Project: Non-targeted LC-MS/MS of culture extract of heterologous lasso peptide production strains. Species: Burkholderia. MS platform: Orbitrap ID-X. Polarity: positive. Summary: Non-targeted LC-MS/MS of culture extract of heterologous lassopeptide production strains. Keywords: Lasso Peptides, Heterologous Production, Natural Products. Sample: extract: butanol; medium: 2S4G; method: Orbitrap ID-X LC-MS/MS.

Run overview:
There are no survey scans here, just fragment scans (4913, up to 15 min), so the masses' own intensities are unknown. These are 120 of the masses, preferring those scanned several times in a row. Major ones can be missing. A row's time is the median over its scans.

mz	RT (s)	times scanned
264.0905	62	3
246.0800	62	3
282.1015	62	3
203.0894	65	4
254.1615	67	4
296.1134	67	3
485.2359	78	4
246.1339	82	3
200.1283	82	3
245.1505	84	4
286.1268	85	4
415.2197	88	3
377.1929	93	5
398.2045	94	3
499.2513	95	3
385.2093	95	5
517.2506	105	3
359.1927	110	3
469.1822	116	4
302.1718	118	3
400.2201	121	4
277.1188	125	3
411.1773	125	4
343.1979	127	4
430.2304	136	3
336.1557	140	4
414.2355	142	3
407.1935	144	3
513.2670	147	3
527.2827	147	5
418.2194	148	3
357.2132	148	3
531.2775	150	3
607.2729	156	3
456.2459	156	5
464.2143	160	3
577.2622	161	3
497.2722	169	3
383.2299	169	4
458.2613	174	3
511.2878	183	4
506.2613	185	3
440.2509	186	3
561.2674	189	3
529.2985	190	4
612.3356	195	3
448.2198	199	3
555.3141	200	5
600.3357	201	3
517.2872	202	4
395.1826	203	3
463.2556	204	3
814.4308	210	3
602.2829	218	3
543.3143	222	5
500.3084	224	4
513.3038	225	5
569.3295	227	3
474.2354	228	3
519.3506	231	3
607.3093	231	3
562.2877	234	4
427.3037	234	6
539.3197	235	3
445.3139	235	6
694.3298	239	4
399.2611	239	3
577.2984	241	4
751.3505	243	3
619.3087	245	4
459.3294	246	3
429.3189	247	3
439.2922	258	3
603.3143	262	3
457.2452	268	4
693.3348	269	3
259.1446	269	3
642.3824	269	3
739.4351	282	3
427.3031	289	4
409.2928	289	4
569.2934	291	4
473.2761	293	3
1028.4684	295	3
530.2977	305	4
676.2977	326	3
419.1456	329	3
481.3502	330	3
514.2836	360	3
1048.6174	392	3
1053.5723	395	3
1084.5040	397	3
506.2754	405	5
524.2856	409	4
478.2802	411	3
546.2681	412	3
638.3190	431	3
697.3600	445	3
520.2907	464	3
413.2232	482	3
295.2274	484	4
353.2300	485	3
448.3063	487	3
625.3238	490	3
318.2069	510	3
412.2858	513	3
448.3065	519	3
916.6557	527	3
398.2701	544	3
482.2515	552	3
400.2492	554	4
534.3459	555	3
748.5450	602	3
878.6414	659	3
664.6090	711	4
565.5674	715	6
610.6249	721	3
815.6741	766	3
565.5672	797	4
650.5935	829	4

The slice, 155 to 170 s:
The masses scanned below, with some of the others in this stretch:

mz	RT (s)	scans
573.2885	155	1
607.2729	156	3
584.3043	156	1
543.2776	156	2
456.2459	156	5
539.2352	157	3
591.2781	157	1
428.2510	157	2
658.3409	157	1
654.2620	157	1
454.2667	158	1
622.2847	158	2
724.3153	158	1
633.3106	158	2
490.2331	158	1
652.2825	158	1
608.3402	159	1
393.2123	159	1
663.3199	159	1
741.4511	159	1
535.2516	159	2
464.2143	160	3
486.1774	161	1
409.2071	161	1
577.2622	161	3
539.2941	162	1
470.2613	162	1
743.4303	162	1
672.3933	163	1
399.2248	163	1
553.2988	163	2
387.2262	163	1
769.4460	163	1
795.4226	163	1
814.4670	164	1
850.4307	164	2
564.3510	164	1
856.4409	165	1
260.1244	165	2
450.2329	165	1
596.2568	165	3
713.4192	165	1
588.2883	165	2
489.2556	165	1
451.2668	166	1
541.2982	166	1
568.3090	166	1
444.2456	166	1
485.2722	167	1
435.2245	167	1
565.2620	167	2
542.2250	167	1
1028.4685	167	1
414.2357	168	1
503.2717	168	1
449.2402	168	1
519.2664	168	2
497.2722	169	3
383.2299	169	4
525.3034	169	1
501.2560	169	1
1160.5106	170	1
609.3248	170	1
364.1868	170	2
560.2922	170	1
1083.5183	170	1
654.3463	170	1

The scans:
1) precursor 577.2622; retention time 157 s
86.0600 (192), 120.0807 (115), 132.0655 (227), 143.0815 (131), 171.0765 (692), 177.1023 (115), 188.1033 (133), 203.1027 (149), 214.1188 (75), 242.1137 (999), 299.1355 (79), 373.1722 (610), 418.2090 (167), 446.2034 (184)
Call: C26H37N6O9+; most likely C26H36N6O9 as [M+H]+. No structure assigned.
Annotated peaks: 86.0600 C4H8NO+; 120.0807 C8H10N+; 132.0655 C5H10NO3+; 143.0815 C6H11N2O2+; 171.0765 C7H11N2O3+; 177.1023 C10H13N2O+; 188.1033 C7H14N3O3+; 203.1027 C8H15N2O4+; 214.1188 C9H16N3O3+; 242.1137 C10H16N3O4+; 299.1355 C12H19N4O5+; 373.1722 C15H25N4O7+; 446.2034 C21H28N5O6+

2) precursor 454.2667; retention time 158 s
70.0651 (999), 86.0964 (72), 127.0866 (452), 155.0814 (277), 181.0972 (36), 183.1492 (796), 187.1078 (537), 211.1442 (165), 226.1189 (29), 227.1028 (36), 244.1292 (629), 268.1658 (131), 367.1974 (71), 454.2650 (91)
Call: C21H36N5O6+; most likely C21H35N5O6 as [M+H]+. No structure assigned. Class: Polypeptides.
Annotated peaks: 70.0651 C4H8N+; 86.0964 C5H12N+; 127.0866 C6H11N2O+; 155.0814 C7H11N2O2+; 183.1492 C10H19N2O+; 187.1078 C8H15N2O3+; 211.1442 C11H19N2O2+; 244.1292 C10H18N3O4+; 268.1658 C13H22N3O3+; 367.1974 C17H27N4O5+; 454.2650 precursor

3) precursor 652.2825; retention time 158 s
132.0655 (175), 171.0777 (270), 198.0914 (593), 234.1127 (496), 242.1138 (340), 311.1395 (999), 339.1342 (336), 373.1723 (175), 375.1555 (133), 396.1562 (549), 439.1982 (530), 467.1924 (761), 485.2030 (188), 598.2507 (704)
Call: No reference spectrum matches. Formula: undetermined. Precursor loses 3 H2O to 598.2507. By mass alone: 132.0655 C5H10NO3+.

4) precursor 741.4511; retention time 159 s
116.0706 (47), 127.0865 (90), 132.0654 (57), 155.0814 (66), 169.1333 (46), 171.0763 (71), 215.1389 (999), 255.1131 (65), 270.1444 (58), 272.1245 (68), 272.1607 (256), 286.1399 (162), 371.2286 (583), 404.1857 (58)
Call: The ion at 371.2286 would be the monomer if this is a proton-bound dimer. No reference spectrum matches. Formula: undetermined. By mass alone: 171.0763 C7H11N2O3+, 155.0814 C7H11N2O2+, 132.0654 C5H10NO3+, 127.0865 C6H11N2O+.

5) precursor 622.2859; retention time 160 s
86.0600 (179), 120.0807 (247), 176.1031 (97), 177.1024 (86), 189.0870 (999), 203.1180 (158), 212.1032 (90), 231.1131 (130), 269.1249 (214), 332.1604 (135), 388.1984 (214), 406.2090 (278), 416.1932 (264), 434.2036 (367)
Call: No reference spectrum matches. Formula: undetermined. By mass alone: 120.0807 C8H10N+, 86.0600 C4H8NO+. Possible markers: 120.0807 (phenylalanine immonium).

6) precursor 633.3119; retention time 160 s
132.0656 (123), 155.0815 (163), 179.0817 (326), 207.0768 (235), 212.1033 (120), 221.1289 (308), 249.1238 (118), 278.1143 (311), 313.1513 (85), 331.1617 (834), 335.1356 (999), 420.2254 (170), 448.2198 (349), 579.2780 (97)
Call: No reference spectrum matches. Formula: undetermined. By mass alone: 155.0815 C7H11N2O2+, 132.0656 C5H10NO3+.

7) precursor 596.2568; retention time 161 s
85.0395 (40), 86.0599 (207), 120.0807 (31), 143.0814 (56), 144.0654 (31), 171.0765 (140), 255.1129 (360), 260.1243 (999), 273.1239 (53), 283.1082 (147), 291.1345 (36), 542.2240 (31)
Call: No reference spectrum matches. Formula: undetermined. By mass alone: 171.0765 C7H11N2O3+, 143.0814 C6H11N2O2+, 86.0599 C4H8NO+.

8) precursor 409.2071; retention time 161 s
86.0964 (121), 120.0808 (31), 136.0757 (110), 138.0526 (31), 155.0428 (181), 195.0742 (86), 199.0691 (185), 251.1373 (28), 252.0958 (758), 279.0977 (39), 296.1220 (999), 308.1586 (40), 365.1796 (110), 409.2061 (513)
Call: C17H30N4NaO6+; most likely C17H30N4O6 as [M+Na]+. No structure assigned. Class: Polypeptides. This ion alone may not settle the call.
Annotated peaks: 86.0964 C5H12N+; 136.0757 C8H10NO+; 155.0428 C4H8N2NaO3+; 195.0742 C7H12N2NaO3+; 199.0691 C6H12N2NaO4+; 252.0958 C9H15N3NaO4+; 296.1220 C11H19N3NaO5+; 308.1586 C13H23N3NaO4+; 365.1796 C15H26N4NaO5+; 409.2061 precursor

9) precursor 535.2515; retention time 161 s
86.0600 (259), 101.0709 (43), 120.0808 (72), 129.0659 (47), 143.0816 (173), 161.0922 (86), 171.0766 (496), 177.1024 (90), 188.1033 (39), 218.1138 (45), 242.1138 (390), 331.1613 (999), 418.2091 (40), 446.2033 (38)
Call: C24H35N6O8+; most likely C24H34N6O8 as [M+H]+. No structure assigned. Class: Carboxylic acids and derivatives.
Chance of each structure for C24H34N6O8 [M+H]+: CC(NC(=O)C(C)NC(=O)CNC(=O)C1CC(O)CN1C(=O)C(Cc1ccccc1)NC(=O)CN)C(=O)O (in silico) (19%); other (81%)
Annotated peaks: 86.0600 C4H8NO+; 101.0709 C4H9N2O+; 120.0808 C8H10N+; 129.0659 C5H9N2O2+; 143.0816 C6H11N2O2+; 161.0922 C6H13N2O3+; 171.0766 C7H11N2O3+; 177.1024 C10H13N2O+; 218.1138 C8H16N3O4+; 242.1138 C10H16N3O4+; 331.1613 C13H23N4O6+

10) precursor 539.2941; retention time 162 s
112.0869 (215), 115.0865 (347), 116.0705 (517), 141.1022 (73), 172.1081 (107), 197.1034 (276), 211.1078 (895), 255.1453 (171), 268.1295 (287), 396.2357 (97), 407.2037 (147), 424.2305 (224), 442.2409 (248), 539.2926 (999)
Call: C23H39N8O7+; most likely C23H38N8O7 as [M+H]+. No structure assigned. Class: Polypeptides.
Annotated peaks: 112.0869 C5H10N3+; 115.0865 C5H11N2O+; 116.0705 C5H10NO2+; 141.1022 C7H13N2O+; 172.1081 C7H14N3O2+; 197.1034 C8H13N4O2+; 211.1078 C10H15N2O3+; 255.1453 C11H19N4O3+; 396.2357 C17H30N7O4+; 407.2037 C18H27N6O5+; 424.2305 C18H30N7O5+; 442.2409 C18H32N7O6+; 539.2926 precursor

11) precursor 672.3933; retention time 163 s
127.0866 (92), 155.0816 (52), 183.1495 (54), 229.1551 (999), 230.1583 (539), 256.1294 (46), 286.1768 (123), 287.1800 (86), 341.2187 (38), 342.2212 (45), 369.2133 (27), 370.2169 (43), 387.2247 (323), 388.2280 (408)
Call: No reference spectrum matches. Formula: undetermined. By mass alone: 155.0816 C7H11N2O2+, 127.0866 C6H11N2O+.

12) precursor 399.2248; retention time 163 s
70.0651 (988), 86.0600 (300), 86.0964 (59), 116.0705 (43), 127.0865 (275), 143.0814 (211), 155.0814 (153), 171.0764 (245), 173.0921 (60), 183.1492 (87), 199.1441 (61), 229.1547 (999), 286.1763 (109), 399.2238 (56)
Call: C18H31N4O6+; most likely C18H30N4O6 as [M+H]+. No structure assigned.
Annotated peaks: 70.0651 C4H8N+; 86.0600 C4H8NO+; 86.0964 C5H12N+; 116.0705 C5H10NO2+; 127.0865 C6H11N2O+; 143.0814 C6H11N2O2+; 155.0814 C7H11N2O2+; 171.0764 C7H11N2O3+; 173.0921 C7H13N2O3+; 183.1492 C10H19N2O+; 199.1441 C10H19N2O2+; 229.1547 C11H21N2O3+; 286.1763 C13H24N3O4+; 399.2238 precursor

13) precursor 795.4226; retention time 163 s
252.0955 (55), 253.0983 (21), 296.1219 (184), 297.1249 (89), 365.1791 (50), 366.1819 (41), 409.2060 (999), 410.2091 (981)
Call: Comes out with scan 8, and together they fit one molecule, C17H30N4O6, as [M+Na]+ there and [2M+Na]+ here. The ion is then C34H60N8NaO12+.
Annotated peaks: 252.0955 C9H15N3NaO4+

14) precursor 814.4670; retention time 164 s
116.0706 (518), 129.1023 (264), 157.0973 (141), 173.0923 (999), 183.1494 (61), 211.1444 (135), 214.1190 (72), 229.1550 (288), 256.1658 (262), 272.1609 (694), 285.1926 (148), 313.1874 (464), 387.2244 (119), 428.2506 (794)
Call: Elutes with scan 12, and together they fit one molecule, C18H30N4O6, as [M+H]+ there and [2M+NH4]+ here. That would make the ion C36H64N9O12+.
Annotated peaks: 116.0706 C5H10NO2+; 129.1023 C6H13N2O+; 157.0973 C7H13N2O2+; 173.0923 C7H13N2O3+; 183.1494 C10H19N2O+; 211.1444 C11H19N2O2+; 214.1190 C9H16N3O3+; 229.1550 C11H21N2O3+; 256.1658 C12H22N3O3+; 285.1926 C13H25N4O3+

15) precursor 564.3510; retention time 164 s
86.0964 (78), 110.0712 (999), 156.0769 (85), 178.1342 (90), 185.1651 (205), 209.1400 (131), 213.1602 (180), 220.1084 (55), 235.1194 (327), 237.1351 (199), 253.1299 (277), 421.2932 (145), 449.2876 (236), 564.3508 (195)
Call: C27H46N7O6+; most likely C27H45N7O6 as [M+H]+. No structure assigned. Class: Polypeptides.
Annotated peaks: 86.0964 C5H12N+; 110.0712 C5H8N3+; 156.0769 C6H10N3O2+; 178.1342 C10H16N3+; 185.1651 C10H21N2O+; 209.1400 C10H17N4O+; 213.1602 C11H21N2O2+; 220.1084 C11H14N3O2+; 235.1194 C11H15N4O2+; 237.1351 C11H17N4O2+; 253.1299 C11H17N4O3+; 421.2932 C21H37N6O3+; 449.2876 C22H37N6O4+; 564.3508 precursor

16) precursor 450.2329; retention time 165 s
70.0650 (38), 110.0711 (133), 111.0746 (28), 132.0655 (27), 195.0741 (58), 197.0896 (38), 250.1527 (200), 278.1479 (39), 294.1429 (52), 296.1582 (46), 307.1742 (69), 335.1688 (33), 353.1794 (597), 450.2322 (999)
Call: C19H33N5NaO6+; most likely C19H33N5O6 as [M+Na]+. No structure assigned. Class: Polypeptides.
Annotated peaks: 70.0650 C4H8N+; 110.0711 C5H8N3+; 132.0655 C5H10NO3+; 195.0741 C7H12N2NaO3+; 197.0896 C7H14N2NaO3+; 250.1527 C11H21N3NaO2+; 278.1479 C12H21N3NaO3+; 294.1429 C12H21N3NaO4+; 296.1582 C12H23N3NaO4+; 307.1742 C13H24N4NaO3+; 335.1688 C14H24N4NaO4+; 353.1794 C14H26N4NaO5+; 450.2322 precursor

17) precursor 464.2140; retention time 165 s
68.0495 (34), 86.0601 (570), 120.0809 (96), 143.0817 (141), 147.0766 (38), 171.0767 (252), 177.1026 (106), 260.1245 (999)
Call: C21H30N5O7+; most likely C21H29N5O7 as [M+H]+. No structure assigned. Class: Carboxylic acids and derivatives.
Chance of each structure for C21H29N5O7 [M+H]+: CC(NC(=O)CNC(=O)C1CC(O)CN1C(=O)C(Cc1ccccc1)NC(=O)CN)C(=O)O (in silico) (22%); other (78%)
Annotated peaks: 86.0601 C4H8NO+; 120.0809 C8H10N+; 143.0817 C6H11N2O2+; 171.0767 C7H11N2O3+; 177.1026 C10H13N2O+; 260.1245 C10H18N3O5+

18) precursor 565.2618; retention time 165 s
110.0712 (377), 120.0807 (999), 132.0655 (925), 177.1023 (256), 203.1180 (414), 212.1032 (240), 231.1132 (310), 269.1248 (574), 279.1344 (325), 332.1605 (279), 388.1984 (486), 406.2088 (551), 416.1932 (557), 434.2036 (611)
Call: C25H37N6O9+; most likely C25H36N6O9 as [M+H]+. No structure assigned.
Annotated peaks: 110.0712 C5H8N3+; 120.0807 C8H10N+; 132.0655 C5H10NO3+; 177.1023 C10H13N2O+; 203.1180 C12H15N2O+; 212.1032 C9H14N3O3+; 231.1132 C13H15N2O2+; 269.1248 C11H17N4O4+; 332.1605 C17H22N3O4+; 388.1984 C19H26N5O4+; 434.2036 C20H28N5O6+

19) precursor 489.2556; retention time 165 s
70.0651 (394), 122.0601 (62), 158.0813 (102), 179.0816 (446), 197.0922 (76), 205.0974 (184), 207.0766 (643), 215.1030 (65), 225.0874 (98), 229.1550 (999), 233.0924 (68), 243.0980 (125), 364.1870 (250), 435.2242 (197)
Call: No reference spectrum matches. Formula: undetermined. Precursor loses 3 H2O to 435.2242. By mass alone: 158.0813 C7H12NO3+, 122.0601 C7H8NO+, 70.0651 C4H8N+. Possible markers: 70.0651 (proline immonium).

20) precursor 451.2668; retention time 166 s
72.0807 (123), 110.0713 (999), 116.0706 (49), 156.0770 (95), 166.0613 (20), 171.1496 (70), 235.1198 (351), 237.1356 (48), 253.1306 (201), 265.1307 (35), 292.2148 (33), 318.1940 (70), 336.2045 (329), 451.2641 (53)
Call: C21H35N6O5+; most likely C21H34N6O5 as [M+H]+. No structure assigned. Class: Polypeptides.
Chance of each structure for C21H34N6O5 [M+H]+: CC(C)C(N)C(=O)NC(C(=O)NC(Cc1cnc[nH]1)C(=O)N1CCCC1C(=O)O)C(C)C (in silico) (20%); other (80%)
Annotated peaks: 72.0807 C4H10N+; 110.0713 C5H8N3+; 116.0706 C5H10NO2+; 156.0770 C6H10N3O2+; 171.1496 C9H19N2O+; 235.1198 C11H15N4O2+; 237.1356 C11H17N4O2+; 451.2641 precursor

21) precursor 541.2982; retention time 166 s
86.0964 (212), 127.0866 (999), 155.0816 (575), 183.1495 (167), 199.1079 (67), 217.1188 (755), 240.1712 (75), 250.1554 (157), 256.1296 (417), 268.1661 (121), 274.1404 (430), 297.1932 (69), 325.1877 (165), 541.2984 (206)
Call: C24H41N6O8+; most likely C24H40N6O8 as [M+H]+. No structure assigned. Class: Polypeptides.
Annotated peaks: 86.0964 C5H12N+; 127.0866 C6H11N2O+; 155.0816 C7H11N2O2+; 183.1495 C10H19N2O+; 199.1079 C9H15N2O3+; 240.1712 C12H22N3O2+; 250.1554 C13H20N3O2+; 256.1296 C11H18N3O4+; 268.1661 C13H22N3O3+; 274.1404 C11H20N3O5+; 325.1877 C15H25N4O4+; 541.2984 precursor

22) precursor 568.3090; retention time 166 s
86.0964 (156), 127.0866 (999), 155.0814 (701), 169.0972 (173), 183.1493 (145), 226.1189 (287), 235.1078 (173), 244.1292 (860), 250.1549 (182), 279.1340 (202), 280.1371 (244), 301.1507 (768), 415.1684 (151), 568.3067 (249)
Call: C25H42N7O8+; most likely C25H41N7O8 as [M+H]+. No structure assigned. Class: Polypeptides.
Annotated peaks: 86.0964 C5H12N+; 127.0866 C6H11N2O+; 155.0814 C7H11N2O2+; 169.0972 C8H13N2O2+; 183.1493 C10H19N2O+; 226.1189 C10H16N3O3+; 235.1078 C12H15N2O3+; 244.1292 C10H18N3O4+; 250.1549 C13H20N3O2+; 279.1340 C14H19N2O4+; 280.1371 C7H18N7O5+; 301.1507 C12H21N4O5+; 415.1684 C16H25N5O8+•; 568.3067 precursor

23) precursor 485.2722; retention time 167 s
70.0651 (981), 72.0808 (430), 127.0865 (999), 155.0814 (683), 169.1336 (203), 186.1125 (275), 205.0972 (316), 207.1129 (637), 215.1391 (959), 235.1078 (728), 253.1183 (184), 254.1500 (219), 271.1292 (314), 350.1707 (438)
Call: The ion is C21H37N6O7+. This ion alone may not settle the call.
Annotated peaks: 70.0651 C4H8N+; 72.0808 C4H10N+; 127.0865 C6H11N2O+; 155.0814 C7H11N2O2+; 169.1336 C9H17N2O+; 186.1125 C9H16NO3+; 205.0972 C11H13N2O2+; 207.1129 C11H15N2O2+; 215.1391 C10H19N2O3+; 235.1078 C12H15N2O3+; 253.1183 C12H17N2O4+; 254.1500 C12H20N3O3+; 271.1292 C12H19N2O5+; 350.1707 C17H24N3O5+

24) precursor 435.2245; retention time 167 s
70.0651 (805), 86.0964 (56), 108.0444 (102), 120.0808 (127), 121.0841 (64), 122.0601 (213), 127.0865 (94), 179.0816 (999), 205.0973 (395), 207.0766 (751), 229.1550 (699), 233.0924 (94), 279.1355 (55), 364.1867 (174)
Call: C21H31N4O6+; most likely C21H30N4O6 as [M+H]+. No structure assigned.
Chance of each structure for C21H30N4O6 [M+H]+: CCC(C)C(NC(=O)C1CCCN1C(=O)C(Cc1ccc(O)cc1)NC(N)=O)C(=O)O (in silico) (15%); other (85%)
Annotated peaks: 70.0651 C4H8N+; 86.0964 C5H12N+; 108.0444 C6H6NO+; 120.0808 C8H10N+; 122.0601 C7H8NO+; 127.0865 C6H11N2O+; 179.0816 C9H11N2O2+; 205.0973 C11H13N2O2+; 207.0766 C10H11N2O3+; 229.1550 C11H21N2O3+; 233.0924 C12H13N2O3+; 364.1867 C18H26N3O5+

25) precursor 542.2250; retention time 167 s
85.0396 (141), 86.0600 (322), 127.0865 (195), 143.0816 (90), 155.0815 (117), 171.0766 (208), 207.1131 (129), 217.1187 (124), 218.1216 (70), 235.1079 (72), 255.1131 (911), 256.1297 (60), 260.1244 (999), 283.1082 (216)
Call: The ion is C26H32N5O8+. Class: Carboxylic acids and derivatives.
Annotated peaks: 85.0396 C3H5N2O+; 86.0600 C4H8NO+; 127.0865 C6H11N2O+; 143.0816 C6H11N2O2+; 155.0815 C7H11N2O2+; 171.0766 C7H11N2O3+; 207.1131 C11H15N2O2+; 217.1187 C9H17N2O4+; 235.1079 C12H15N2O3+; 255.1131 C15H15N2O2+; 256.1297 C11H18N3O4+; 260.1244 C10H18N3O5+; 283.1082 C16H15N2O3+

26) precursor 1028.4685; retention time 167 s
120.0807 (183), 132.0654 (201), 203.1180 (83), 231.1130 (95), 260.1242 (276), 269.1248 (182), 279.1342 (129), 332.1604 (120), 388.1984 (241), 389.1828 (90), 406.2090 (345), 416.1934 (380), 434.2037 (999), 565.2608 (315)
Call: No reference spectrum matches. Formula: undetermined. By mass alone: 132.0654 C5H10NO3+, 120.0807 C8H10N+. Possible markers: 120.0807 (phenylalanine immonium).

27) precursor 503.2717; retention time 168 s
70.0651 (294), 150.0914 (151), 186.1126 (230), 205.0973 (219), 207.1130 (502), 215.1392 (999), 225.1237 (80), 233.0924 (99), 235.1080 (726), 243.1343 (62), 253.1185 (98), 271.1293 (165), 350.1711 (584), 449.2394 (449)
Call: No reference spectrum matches. Candidate ion formulas, none certain: C22H39N4O9+ 0.34. Precursor loses 3 H2O to 449.2394. By mass alone: 150.0914 C9H12NO+, 70.0651 C4H8N+. Possible markers: 70.0651 (proline immonium).

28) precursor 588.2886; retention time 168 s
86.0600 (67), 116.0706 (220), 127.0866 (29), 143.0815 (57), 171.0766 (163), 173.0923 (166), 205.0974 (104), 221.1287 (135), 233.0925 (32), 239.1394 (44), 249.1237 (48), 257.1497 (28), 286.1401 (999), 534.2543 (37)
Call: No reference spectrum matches. Candidate ion formulas, none certain: C25H42N5O11+ 0.24. By mass alone: 173.0923 C7H13N2O3+, 171.0766 C7H11N2O3+, 143.0815 C6H11N2O2+, 116.0706 C5H10NO2+, 86.0600 C4H8NO+.

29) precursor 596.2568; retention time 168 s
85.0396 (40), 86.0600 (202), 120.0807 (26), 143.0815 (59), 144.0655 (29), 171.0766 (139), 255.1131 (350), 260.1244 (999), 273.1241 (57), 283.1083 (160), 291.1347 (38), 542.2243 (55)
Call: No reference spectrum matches. Formula: undetermined. By mass alone: 171.0766 C7H11N2O3+, 143.0815 C6H11N2O2+, 86.0600 C4H8NO+.

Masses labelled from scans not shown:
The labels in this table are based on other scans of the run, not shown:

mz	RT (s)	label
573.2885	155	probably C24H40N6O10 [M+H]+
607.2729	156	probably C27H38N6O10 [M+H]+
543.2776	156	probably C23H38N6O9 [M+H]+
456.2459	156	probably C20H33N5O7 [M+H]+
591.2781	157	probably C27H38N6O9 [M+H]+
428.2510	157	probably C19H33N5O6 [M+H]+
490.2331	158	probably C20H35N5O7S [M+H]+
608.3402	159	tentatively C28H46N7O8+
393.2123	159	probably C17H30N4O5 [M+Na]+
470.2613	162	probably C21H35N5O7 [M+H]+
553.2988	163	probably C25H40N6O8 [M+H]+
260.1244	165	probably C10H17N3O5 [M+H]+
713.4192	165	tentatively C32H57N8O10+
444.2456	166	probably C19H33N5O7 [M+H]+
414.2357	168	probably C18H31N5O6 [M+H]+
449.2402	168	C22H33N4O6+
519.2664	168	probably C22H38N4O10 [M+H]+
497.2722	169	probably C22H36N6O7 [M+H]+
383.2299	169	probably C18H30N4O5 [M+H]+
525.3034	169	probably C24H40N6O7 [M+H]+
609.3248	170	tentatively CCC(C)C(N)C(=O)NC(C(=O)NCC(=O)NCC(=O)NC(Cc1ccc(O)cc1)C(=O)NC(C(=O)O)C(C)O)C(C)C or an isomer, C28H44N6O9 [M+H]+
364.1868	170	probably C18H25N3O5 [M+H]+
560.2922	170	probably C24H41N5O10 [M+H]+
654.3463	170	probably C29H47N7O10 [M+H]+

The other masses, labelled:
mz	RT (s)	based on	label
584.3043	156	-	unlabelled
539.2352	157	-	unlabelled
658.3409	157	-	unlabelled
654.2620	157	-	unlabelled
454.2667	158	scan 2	probably C21H35N5O6 [M+H]+
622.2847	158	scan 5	unlabelled
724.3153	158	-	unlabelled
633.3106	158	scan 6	unlabelled
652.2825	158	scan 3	unlabelled
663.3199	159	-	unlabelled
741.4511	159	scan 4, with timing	probably [2M+H]+ of the molecule that gives 393.2123 (C17H30N4O5)
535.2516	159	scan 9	probably C24H34N6O8 [M+H]+
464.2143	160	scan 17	probably C21H29N5O7 [M+H]+
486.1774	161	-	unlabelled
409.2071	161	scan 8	probably C17H30N4O6 [M+Na]+
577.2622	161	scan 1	probably C26H36N6O9 [M+H]+
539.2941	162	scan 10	probably C23H38N8O7 [M+H]+
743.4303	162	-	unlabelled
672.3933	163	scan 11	unlabelled
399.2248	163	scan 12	probably C18H30N4O6 [M+H]+
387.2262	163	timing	probably [M+H]+ of the molecule that gives 409.2071 (C17H30N4O6)
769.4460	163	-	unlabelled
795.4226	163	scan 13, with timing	probably [2M+Na]+ of the molecule that gives 409.2071 (C17H30N4O6)
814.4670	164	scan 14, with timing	probably [2M+NH4]+ of the molecule that gives 399.2248 (C18H30N4O6)
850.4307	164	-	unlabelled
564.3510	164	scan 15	probably C27H45N7O6 [M+H]+
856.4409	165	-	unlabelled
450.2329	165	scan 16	probably C19H33N5O6 [M+Na]+
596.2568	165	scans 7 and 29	unlabelled
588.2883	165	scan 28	unlabelled
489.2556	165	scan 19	unlabelled
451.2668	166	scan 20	probably C21H34N6O5 [M+H]+
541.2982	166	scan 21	probably C24H40N6O8 [M+H]+
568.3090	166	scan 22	probably C25H41N7O8 [M+H]+
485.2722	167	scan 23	probably C21H37N6O7+
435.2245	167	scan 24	probably C21H30N4O6 [M+H]+
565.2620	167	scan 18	probably C25H36N6O9 [M+H]+
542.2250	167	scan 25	C26H32N5O8+
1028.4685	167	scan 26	unlabelled
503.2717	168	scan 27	unlabelled
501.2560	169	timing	probably [M+H-H2O]+ of the molecule that gives 519.2664 (C22H38N4O10)
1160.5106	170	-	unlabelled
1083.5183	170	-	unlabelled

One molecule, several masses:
- At 159 s, 2 masses probably come from one molecule, C17H30N4O5: 393.2123 [M+Na]+ and 741.4511 [2M+H]+.
- At 161 s, 3 masses probably come from one molecule, C17H30N4O6: 409.2071 [M+Na]+, 387.2262 [M+H]+ and 795.4226 [2M+Na]+.
- At 163 s, 2 masses probably come from one molecule, C18H30N4O6: 399.2248 [M+H]+ and 814.4670 [2M+NH4]+.
- At 168 s, 2 masses probably come from one molecule, C22H38N4O10: 519.2664 [M+H]+ and 501.2560 [M+H-H2O]+.